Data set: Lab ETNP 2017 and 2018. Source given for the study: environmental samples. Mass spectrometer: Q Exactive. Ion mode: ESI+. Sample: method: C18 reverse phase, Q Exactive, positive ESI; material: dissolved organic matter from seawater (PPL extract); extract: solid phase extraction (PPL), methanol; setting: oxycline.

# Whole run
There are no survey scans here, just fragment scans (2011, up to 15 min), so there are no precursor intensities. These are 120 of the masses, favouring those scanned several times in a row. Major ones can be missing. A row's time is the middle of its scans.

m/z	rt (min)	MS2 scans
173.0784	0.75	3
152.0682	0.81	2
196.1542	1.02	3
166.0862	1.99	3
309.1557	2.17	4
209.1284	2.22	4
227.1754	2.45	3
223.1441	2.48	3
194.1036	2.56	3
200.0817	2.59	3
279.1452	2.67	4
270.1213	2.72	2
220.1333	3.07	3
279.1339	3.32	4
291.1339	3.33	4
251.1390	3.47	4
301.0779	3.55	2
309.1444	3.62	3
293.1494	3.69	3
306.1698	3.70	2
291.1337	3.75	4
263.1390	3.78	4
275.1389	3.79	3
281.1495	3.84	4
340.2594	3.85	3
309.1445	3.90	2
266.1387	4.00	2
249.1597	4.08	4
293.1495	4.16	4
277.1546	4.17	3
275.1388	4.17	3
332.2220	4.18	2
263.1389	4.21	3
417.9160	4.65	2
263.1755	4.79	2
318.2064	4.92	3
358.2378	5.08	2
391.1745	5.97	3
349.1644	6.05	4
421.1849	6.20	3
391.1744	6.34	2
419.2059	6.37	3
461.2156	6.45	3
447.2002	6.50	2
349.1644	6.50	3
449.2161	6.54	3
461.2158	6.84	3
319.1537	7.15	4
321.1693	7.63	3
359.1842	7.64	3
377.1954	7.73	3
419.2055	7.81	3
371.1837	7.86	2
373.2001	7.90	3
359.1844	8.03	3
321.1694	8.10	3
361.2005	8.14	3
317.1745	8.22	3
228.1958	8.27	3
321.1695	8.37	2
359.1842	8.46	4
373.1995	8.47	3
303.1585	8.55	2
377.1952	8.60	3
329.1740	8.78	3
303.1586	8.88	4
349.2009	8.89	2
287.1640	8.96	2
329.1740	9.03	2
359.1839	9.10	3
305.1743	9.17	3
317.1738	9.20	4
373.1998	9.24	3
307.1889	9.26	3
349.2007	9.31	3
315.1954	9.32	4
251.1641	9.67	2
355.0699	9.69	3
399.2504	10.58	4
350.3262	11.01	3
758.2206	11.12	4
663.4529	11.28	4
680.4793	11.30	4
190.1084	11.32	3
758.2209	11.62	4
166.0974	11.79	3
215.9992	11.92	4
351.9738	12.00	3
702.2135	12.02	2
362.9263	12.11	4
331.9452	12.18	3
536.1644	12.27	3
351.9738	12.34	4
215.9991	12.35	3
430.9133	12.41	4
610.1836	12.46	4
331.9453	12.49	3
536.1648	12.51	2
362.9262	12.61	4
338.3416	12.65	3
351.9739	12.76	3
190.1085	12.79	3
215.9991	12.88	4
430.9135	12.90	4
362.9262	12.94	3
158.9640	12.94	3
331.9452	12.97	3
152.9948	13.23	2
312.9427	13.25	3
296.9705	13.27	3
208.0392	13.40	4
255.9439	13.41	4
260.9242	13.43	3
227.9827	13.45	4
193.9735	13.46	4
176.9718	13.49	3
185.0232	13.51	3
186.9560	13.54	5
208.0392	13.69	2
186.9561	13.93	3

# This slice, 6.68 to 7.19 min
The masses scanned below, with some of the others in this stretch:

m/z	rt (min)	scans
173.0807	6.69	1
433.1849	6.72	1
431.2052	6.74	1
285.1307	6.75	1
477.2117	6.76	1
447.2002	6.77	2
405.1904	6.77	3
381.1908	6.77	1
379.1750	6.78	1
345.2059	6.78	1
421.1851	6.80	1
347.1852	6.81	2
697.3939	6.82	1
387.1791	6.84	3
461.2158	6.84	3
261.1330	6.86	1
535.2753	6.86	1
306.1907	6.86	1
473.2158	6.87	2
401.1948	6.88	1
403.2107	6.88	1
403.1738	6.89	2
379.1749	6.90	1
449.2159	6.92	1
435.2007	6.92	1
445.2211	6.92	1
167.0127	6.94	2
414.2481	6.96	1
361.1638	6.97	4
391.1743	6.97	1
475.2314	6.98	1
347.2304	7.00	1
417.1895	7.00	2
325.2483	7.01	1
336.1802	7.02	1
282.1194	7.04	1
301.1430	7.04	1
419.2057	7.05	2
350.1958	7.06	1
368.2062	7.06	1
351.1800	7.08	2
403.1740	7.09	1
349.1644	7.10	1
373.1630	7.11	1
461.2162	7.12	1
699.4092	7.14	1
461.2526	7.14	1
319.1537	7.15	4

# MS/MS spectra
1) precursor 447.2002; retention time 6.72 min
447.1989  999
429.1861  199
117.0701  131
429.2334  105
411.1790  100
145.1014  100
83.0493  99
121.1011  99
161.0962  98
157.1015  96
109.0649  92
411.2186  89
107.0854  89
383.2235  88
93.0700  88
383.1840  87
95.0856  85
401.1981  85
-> Tentative composition C24H31O8+. Confidence 0.74.
Peak assignments: 83.0493 C5H7O+ | 93.0700 C7H9+ | 95.0856 C7H11+ | 107.0854 C8H11+ | 109.0649 C7H9O+ | 117.0701 C9H9+ | 121.1011 C9H13+ | 145.1014 C11H13+ | 157.1015 C12H13+ | 161.0962 C11H13O+ | 383.1840 C23H27O5+ (CH2O2 + H2O lost) | 411.1790 C24H27O6+ (2 H2O lost) | 447.1989 C24H31O8+ (precursor)

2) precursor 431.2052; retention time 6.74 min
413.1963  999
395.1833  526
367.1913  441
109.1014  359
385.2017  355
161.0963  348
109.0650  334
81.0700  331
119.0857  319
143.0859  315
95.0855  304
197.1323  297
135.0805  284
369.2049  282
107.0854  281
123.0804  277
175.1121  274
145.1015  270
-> Precursor loses 2 H2O to 395.1833. Fragments with one fitting formula: 145.1015 C11H13+, 143.0859 C11H11+, 135.0805 C9H11O+, 123.0804 C8H11O+, 119.0857 C9H11+, 109.1014 C8H13+, 109.0650 C7H9O+, 107.0854 C8H11+, 95.0855 C7H11+, 81.0700 C6H9+.

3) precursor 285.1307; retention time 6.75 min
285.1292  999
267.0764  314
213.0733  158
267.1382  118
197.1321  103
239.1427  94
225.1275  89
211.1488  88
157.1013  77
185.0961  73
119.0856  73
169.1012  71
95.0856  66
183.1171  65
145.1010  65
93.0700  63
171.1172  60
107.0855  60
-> Composition C12H22NaO6+; not identified further. This scan alone may not settle the call.

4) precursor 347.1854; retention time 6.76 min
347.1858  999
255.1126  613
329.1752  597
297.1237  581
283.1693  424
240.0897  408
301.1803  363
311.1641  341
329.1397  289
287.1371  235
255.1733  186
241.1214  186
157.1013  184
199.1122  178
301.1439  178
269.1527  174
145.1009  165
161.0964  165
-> Composition C20H27O5+; not identified further. Confidence 1.00.
Peak assignments: 145.1009 C11H13+ | 157.1013 C12H13+ | 161.0964 C11H13O+ | 199.1122 C14H15O+ | 241.1214 C16H17O2+ | 269.1527 C18H21O2+ (C2H6O3 lost) | 283.1693 C19H23O2+ (CH2O2 + H2O lost) | 301.1439 C18H21O4+ (C2H6O lost) | 301.1803 C19H25O3+ (CH2O2 lost) | 311.1641 C20H23O3+ (2 H2O lost) | 329.1752 C20H25O4+ (H2O lost) | 347.1858 C20H27O5+ (precursor)

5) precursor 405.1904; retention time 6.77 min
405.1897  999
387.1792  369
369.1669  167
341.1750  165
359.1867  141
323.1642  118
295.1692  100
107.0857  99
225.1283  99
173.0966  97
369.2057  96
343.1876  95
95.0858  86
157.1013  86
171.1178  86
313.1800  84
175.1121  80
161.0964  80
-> Ion C22H29O7+, likely [M+H]+ of C22H28O7; structure open. Confidence 0.88.
Peak assignments: 95.0858 C7H11+ | 107.0857 C8H11+ | 157.1013 C12H13+ | 161.0964 C11H13O+ | 171.1178 C13H15+ | 173.0966 C12H13O+ | 175.1121 C12H15O+ | 225.1283 C16H17O+ | 295.1692 C20H23O2+ | 313.1800 C20H25O3+ (C2H4O4 lost) | 323.1642 C21H23O3+ | 341.1750 C21H25O4+ (CH2O2 + H2O lost) | 359.1867 C21H27O5+ (CH2O2 lost) | 387.1792 C22H27O6+ (H2O lost) | 405.1897 C22H29O7+ (precursor)

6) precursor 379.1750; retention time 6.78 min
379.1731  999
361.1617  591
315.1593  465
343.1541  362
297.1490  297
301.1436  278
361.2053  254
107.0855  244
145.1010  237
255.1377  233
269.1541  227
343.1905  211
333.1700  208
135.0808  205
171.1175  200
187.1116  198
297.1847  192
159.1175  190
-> Ion C20H27O7+, likely [M+H]+ of C20H26O7; structure open. Confidence 0.94.
Peak assignments: 107.0855 C8H11+ | 135.0808 C9H11O+ | 145.1010 C11H13+ | 159.1175 C12H15+ | 171.1175 C13H15+ | 187.1116 C13H15O+ | 255.1377 C17H19O2+ | 269.1541 C18H21O2+ | 297.1490 C19H21O3+ | 301.1436 C18H21O4+ (C2H6O3 lost) | 315.1593 C19H23O4+ (CH2O2 + H2O lost) | 333.1700 C19H25O5+ (CH2O2 lost) | 343.1541 C20H23O5+ (2 H2O lost) | 379.1731 C20H27O7+ (precursor)

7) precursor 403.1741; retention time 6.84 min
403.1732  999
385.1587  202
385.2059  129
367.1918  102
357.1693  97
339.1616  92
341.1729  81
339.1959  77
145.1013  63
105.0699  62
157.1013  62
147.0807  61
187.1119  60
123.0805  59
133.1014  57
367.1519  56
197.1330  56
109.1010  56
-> Composition C22H27O7+; not identified further. This scan alone may not settle the call. Confidence 0.94.
Peak assignments: 105.0699 C8H9+ | 109.1010 C8H13+ | 123.0805 C8H11O+ | 133.1014 C10H13+ | 145.1013 C11H13+ | 147.0807 C10H11O+ | 157.1013 C12H13+ | 187.1119 C13H15O+ | 197.1330 C15H17+ | 357.1693 C21H25O5+ (CH2O2 lost) | 403.1732 C22H27O7+ (precursor)

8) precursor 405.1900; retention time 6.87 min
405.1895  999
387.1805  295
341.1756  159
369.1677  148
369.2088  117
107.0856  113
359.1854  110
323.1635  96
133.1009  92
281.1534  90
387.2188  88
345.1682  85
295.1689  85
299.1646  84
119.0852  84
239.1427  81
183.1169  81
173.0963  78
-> Ion C22H29O7+, likely [M+H]+ of C22H28O7; structure open. Confidence 0.86.
Peak assignments: 107.0856 C8H11+ | 119.0852 C9H11+ | 133.1009 C10H13+ | 173.0963 C12H13O+ | 183.1169 C14H15+ | 239.1427 C17H19O+ | 281.1534 C19H21O2+ | 295.1689 C20H23O2+ | 299.1646 C19H23O3+ | 323.1635 C21H23O3+ | 341.1756 C21H25O4+ (CH2O2 + H2O lost) | 359.1854 C21H27O5+ (CH2O2 lost) | 387.1805 C22H27O6+ (H2O lost) | 405.1895 C22H29O7+ (precursor)

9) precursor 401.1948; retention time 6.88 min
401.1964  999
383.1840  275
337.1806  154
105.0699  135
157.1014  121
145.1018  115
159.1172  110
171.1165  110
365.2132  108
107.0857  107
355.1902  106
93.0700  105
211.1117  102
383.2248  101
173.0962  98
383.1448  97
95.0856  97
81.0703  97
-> Tentative composition C23H29O6+. This scan alone may not settle the call. Confidence 0.83.
Peak assignments: 81.0703 C6H9+ | 93.0700 C7H9+ | 95.0856 C7H11+ | 105.0699 C8H9+ | 107.0857 C8H11+ | 145.1018 C11H13+ | 157.1014 C12H13+ | 159.1172 C12H15+ | 171.1165 C13H15+ | 173.0962 C12H13O+ | 211.1117 C15H15O+ | 337.1806 C22H25O3+ (CH2O2 + H2O lost) | 355.1902 C22H27O4+ (CH2O2 lost) | 383.1840 C23H27O5+ (H2O lost) | 401.1964 C23H29O6+ (precursor)

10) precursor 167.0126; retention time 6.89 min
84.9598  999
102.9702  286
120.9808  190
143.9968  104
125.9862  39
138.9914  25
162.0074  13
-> Likely inorganic or metal-containing ion. Confidence 0.80.

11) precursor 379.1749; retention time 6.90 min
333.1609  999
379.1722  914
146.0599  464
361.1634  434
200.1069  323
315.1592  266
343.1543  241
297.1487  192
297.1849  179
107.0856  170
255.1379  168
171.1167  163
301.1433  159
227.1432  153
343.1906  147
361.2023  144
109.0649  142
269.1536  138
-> Precursor loses 2 H2O to 343.1543, CH2O2 + H2O to 315.1592. Fragments with one fitting formula: 171.1167 C13H15+, 109.0649 C7H9O+, 107.0856 C8H11+.

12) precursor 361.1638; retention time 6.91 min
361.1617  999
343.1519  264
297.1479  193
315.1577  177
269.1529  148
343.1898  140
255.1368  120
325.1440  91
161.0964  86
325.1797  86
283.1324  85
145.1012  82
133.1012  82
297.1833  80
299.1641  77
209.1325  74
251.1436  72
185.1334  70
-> Precursor loses 2 H2O to 325.1440, CH2O2 to 315.1577, CH2O2 + H2O to 297.1479. Fragments with one fitting formula: 145.1012 C11H13+, 133.1012 C10H13+.

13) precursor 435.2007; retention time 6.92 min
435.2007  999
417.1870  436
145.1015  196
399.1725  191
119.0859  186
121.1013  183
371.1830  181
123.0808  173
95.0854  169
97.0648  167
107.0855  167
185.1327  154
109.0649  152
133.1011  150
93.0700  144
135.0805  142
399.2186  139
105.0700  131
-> Tentative composition C23H31O8+. Confidence 0.57.
Peak assignments: 93.0700 C7H9+ | 95.0854 C7H11+ | 97.0648 C6H9O+ | 105.0700 C8H9+ | 107.0855 C8H11+ | 109.0649 C7H9O+ | 119.0859 C9H11+ | 121.1013 C9H13+ | 123.0808 C8H11O+ | 133.1011 C10H13+ | 135.0805 C9H11O+ | 145.1015 C11H13+ | 185.1327 C14H17+ | 435.2007 C23H31O8+ (precursor)

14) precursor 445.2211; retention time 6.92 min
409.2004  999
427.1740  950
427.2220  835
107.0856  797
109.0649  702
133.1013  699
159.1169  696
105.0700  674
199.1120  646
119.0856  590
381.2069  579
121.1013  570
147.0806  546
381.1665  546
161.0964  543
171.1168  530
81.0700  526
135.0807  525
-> Tentative composition C25H33O7+. Confidence 0.81.
Peak assignments: 81.0700 C6H9+ | 105.0700 C8H9+ | 107.0856 C8H11+ | 109.0649 C7H9O+ | 119.0856 C9H11+ | 121.1013 C9H13+ | 133.1013 C10H13+ | 135.0807 C9H11O+ | 147.0806 C10H11O+ | 159.1169 C12H15+ | 161.0964 C11H13O+ | 171.1168 C13H15+ | 199.1120 C14H15O+ | 381.2069 C24H29O4+ (CH2O2 + H2O lost) | 409.2004 C25H29O5+ (2 H2O lost)

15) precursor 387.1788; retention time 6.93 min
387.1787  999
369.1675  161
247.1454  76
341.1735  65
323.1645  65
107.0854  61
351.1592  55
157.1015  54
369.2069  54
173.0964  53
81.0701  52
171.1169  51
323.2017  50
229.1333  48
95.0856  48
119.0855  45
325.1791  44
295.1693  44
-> Tentative composition C22H27O6+. This scan alone may not settle the call. Confidence 0.86.
Peak assignments: 81.0701 C6H9+ | 95.0856 C7H11+ | 107.0854 C8H11+ | 119.0855 C9H11+ | 157.1015 C12H13+ | 171.1169 C13H15+ | 173.0964 C12H13O+ | 295.1693 C20H23O2+ (C2H4O4 lost) | 323.1645 C21H23O3+ (CH2O2 + H2O lost) | 325.1791 C21H25O3+ (CH2O3 lost) | 341.1735 C21H25O4+ (CH2O2 lost) | 351.1592 C22H23O4+ (2 H2O lost) | 387.1787 C22H27O6+ (precursor)

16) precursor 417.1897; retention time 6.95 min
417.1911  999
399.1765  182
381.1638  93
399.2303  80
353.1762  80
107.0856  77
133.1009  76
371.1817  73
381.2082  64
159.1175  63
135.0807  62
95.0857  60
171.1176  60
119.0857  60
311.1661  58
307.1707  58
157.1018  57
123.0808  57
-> Composition C23H29O7+; not identified further. Confidence 1.00.
Peak assignments: 95.0857 C7H11+ | 107.0856 C8H11+ | 119.0857 C9H11+ | 123.0808 C8H11O+ | 133.1009 C10H13+ | 135.0807 C9H11O+ | 157.1018 C12H13+ | 159.1175 C12H15+ | 171.1176 C13H15+ | 353.1762 C22H25O4+ (CH2O2 + H2O lost) | 417.1911 C23H29O7+ (precursor)

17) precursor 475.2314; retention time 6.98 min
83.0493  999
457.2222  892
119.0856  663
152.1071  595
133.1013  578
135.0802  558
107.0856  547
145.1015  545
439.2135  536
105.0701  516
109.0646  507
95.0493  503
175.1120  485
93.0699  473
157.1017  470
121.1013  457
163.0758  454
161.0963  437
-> Composition C26H35O8+; not identified further. Confidence 0.94.
Peak assignments: 83.0493 C5H7O+ | 93.0699 C7H9+ | 95.0493 C6H7O+ | 105.0701 C8H9+ | 107.0856 C8H11+ | 109.0646 C7H9O+ | 119.0856 C9H11+ | 121.1013 C9H13+ | 133.1013 C10H13+ | 135.0802 C9H11O+ | 145.1015 C11H13+ | 157.1017 C12H13+ | 161.0963 C11H13O+ | 163.0758 C10H11O2+ | 175.1120 C12H15O+ | 457.2222 C26H33O7+ (H2O lost)
Candidates for C26H34O8 [M+H]+, with the chance of each: Terretonin D, C=C1CC2C3(C)CCC(=O)C(C)(C)C3C(=O)C(O)C2(C)C2C(=O)OC(C)(C(=O)OC)C(=O)C12C, p=0.24 | Picrasin A, COC1=CC(C)C2CC3OC(=O)CC4C(C)(C(=O)C5COC(=O)C5)CC(O)C(C2(C)C1=O)C34C, p=0.15 | Terreustoxin E, C=C1CC2C3(C)CCC(=O)C(C)(C)C3C(=O)C(O)C2(C)C2(C(=O)OC)C(=O)C(C)OC(=O)C12C, p=0.10 | none of these, p=0.51

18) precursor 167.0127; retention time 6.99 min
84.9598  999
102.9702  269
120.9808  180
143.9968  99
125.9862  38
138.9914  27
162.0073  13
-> Likely inorganic or metal-containing ion. Confidence 0.80.

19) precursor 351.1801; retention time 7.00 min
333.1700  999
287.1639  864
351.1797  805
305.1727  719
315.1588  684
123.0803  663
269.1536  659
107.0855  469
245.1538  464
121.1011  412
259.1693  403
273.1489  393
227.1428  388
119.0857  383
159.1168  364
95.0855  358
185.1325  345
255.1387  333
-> Ion C19H27O6+, likely [M+H]+ of C19H26O6; structure open. Confidence 0.88.
Peak assignments: 95.0855 C7H11+ | 107.0855 C8H11+ | 119.0857 C9H11+ | 121.1011 C9H13+ | 123.0803 C8H11O+ | 159.1168 C12H15+ | 185.1325 C14H17+ | 227.1428 C16H19O+ | 245.1538 C16H21O2+ | 255.1387 C17H19O2+ | 259.1693 C17H23O2+ (C2H4O4 lost) | 269.1536 C18H21O2+ | 273.1489 C17H21O3+ (C2H6O3 lost) | 287.1639 C18H23O3+ (CH2O2 + H2O lost) | 315.1588 C19H23O4+ (2 H2O lost) | 333.1700 C19H25O5+ (H2O lost) | 351.1797 C19H27O6+ (precursor)

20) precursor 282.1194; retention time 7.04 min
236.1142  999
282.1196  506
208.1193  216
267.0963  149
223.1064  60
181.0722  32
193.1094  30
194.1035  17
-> Ion C11H16N5O4+, likely [M+H]+ of C11H15N5O4; structure open. Confidence 0.96.
Peak assignments: 208.1193 C9H14N5O+ (C2H2O3 lost) | 236.1142 C10H14N5O2+ (CH2O2 lost) | 267.0963 C10H13N5O4+• | 282.1196 C11H16N5O4+ (precursor)

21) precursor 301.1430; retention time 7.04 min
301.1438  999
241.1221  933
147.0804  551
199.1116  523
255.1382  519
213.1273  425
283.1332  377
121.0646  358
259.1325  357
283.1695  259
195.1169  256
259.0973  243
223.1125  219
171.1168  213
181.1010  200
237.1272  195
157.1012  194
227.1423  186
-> Composition C18H21O4+; not identified further. Confidence 1.00.
Peak assignments: 121.0646 C8H9O+ | 147.0804 C10H11O+ | 157.1012 C12H13+ | 171.1168 C13H15+ | 181.1010 C14H13+ | 195.1169 C15H15+ | 199.1116 C14H15O+ | 213.1273 C15H17O+ (C3H4O3 lost) | 223.1125 C16H15O+ (C2H6O3 lost) | 227.1423 C16H19O+ (C2H2O3 lost) | 237.1272 C17H17O+ (CH2O2 + H2O lost) | 241.1221 C16H17O2+ (C2H4O2 lost) | 255.1382 C17H19O2+ (CH2O2 lost) | 259.0973 C15H15O4+ (C3H6 lost) | 259.1325 C16H19O3+ (C2H2O lost) | 283.1332 C18H19O3+ (H2O lost) | 301.1438 C18H21O4+ (precursor)

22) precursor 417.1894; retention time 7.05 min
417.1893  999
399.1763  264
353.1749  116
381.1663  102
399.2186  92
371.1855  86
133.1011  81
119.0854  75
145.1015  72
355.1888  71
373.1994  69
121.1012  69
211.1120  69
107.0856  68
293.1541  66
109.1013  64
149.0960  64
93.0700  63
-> Composition C23H29O7+; not identified further. This scan alone may not settle the call. Confidence 0.94.
Peak assignments: 93.0700 C7H9+ | 107.0856 C8H11+ | 109.1013 C8H13+ | 119.0854 C9H11+ | 121.1012 C9H13+ | 133.1011 C10H13+ | 145.1015 C11H13+ | 149.0960 C10H13O+ | 211.1120 C15H15O+ | 293.1541 C20H21O2+ | 353.1749 C22H25O4+ (CH2O2 + H2O lost) | 371.1855 C22H27O5+ (CH2O2 lost) | 417.1893 C23H29O7+ (precursor)

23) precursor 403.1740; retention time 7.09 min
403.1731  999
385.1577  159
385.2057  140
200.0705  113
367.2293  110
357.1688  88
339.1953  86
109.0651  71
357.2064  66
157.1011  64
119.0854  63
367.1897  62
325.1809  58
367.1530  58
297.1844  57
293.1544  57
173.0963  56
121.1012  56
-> Tentative composition C22H27O7+. Confidence 0.58.
Peak assignments: 109.0651 C7H9O+ | 119.0854 C9H11+ | 121.1012 C9H13+ | 157.1011 C12H13+ | 173.0963 C12H13O+ | 293.1544 C20H21O2+ | 297.1844 C20H25O2+ | 325.1809 C21H25O3+ (CH2O4 lost) | 357.1688 C21H25O5+ (CH2O2 lost) | 367.1530 C22H23O5+ (2 H2O lost) | 403.1731 C22H27O7+ (precursor)

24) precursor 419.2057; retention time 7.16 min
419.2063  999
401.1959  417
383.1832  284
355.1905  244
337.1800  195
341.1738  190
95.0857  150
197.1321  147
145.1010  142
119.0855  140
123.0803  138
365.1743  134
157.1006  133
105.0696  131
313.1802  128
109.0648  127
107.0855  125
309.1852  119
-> Ion C23H31O7+, likely [M+H]+ of C23H30O7; structure open. Confidence 0.72.
Peak assignments: 95.0857 C7H11+ | 105.0696 C8H9+ | 107.0855 C8H11+ | 109.0648 C7H9O+ | 119.0855 C9H11+ | 123.0803 C8H11O+ | 145.1010 C11H13+ | 157.1006 C12H13+ | 197.1321 C15H17+ | 309.1852 C21H25O2+ | 313.1802 C20H25O3+ | 337.1800 C22H25O3+ | 341.1738 C21H25O4+ (C2H6O3 lost) | 355.1905 C22H27O4+ (CH2O2 + H2O lost) | 365.1743 C23H25O4+ (3 H2O lost) | 401.1959 C23H29O6+ (H2O lost) | 419.2063 C23H31O7+ (precursor)

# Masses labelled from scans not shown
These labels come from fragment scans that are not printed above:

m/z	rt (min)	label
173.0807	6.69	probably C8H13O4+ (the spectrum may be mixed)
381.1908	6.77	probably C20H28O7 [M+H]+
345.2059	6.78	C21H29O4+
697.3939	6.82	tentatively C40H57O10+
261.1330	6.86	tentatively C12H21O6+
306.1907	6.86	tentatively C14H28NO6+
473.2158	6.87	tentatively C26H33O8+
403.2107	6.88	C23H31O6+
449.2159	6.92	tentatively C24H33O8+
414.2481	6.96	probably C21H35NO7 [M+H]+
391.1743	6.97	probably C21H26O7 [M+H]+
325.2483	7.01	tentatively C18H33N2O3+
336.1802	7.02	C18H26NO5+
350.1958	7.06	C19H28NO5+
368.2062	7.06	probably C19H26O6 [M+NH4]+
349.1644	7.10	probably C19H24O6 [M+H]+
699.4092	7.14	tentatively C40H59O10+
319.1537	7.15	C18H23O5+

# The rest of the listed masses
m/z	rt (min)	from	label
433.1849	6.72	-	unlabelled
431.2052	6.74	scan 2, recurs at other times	unlabelled (perhaps background, or a peak's tail)
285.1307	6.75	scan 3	probably C12H22NaO6+
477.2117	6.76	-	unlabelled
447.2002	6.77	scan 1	tentatively C24H31O8+
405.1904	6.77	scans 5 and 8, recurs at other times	probably C22H28O7 [M+H]+ (perhaps background, or a peak's tail)
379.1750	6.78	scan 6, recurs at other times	probably C20H26O7 [M+H]+ (perhaps background, or a peak's tail)
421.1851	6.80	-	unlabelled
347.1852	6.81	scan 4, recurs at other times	C20H27O5+ (perhaps background, or a peak's tail)
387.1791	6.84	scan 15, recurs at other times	tentatively C22H27O6+ (perhaps background, or a peak's tail)
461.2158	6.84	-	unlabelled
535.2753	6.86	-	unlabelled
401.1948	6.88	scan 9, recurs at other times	tentatively C23H29O6+ (perhaps background, or a peak's tail)
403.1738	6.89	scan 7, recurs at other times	probably C22H27O7+ (perhaps background, or a peak's tail)
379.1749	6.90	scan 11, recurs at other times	unlabelled (perhaps background, or a peak's tail)
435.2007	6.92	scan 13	tentatively C23H31O8+
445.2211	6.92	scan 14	tentatively C25H33O7+
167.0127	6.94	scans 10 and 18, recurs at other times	probably an inorganic or metal-containing ion (perhaps background, or a peak's tail)
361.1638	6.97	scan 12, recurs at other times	unlabelled (perhaps background, or a peak's tail)
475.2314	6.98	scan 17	C26H35O8+
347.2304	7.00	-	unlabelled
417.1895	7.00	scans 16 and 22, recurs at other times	C23H29O7+ (perhaps background, or a peak's tail)
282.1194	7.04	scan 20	probably C11H15N5O4 [M+H]+
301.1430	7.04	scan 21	C18H21O4+
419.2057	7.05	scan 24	probably C23H30O7 [M+H]+
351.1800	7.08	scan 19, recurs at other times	probably C19H26O6 [M+H]+ (perhaps background, or a peak's tail)
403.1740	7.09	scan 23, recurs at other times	tentatively C22H27O7+ (perhaps background, or a peak's tail)
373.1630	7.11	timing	probably [M+Na]+ of the molecule that gives 368.2062 (C19H26O6)
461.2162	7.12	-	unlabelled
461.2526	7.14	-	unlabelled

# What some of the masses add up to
- At 7.06 min, 2 masses probably come from one molecule, C19H26O6: 368.2062 [M+NH4]+ and 373.1630 [M+Na]+.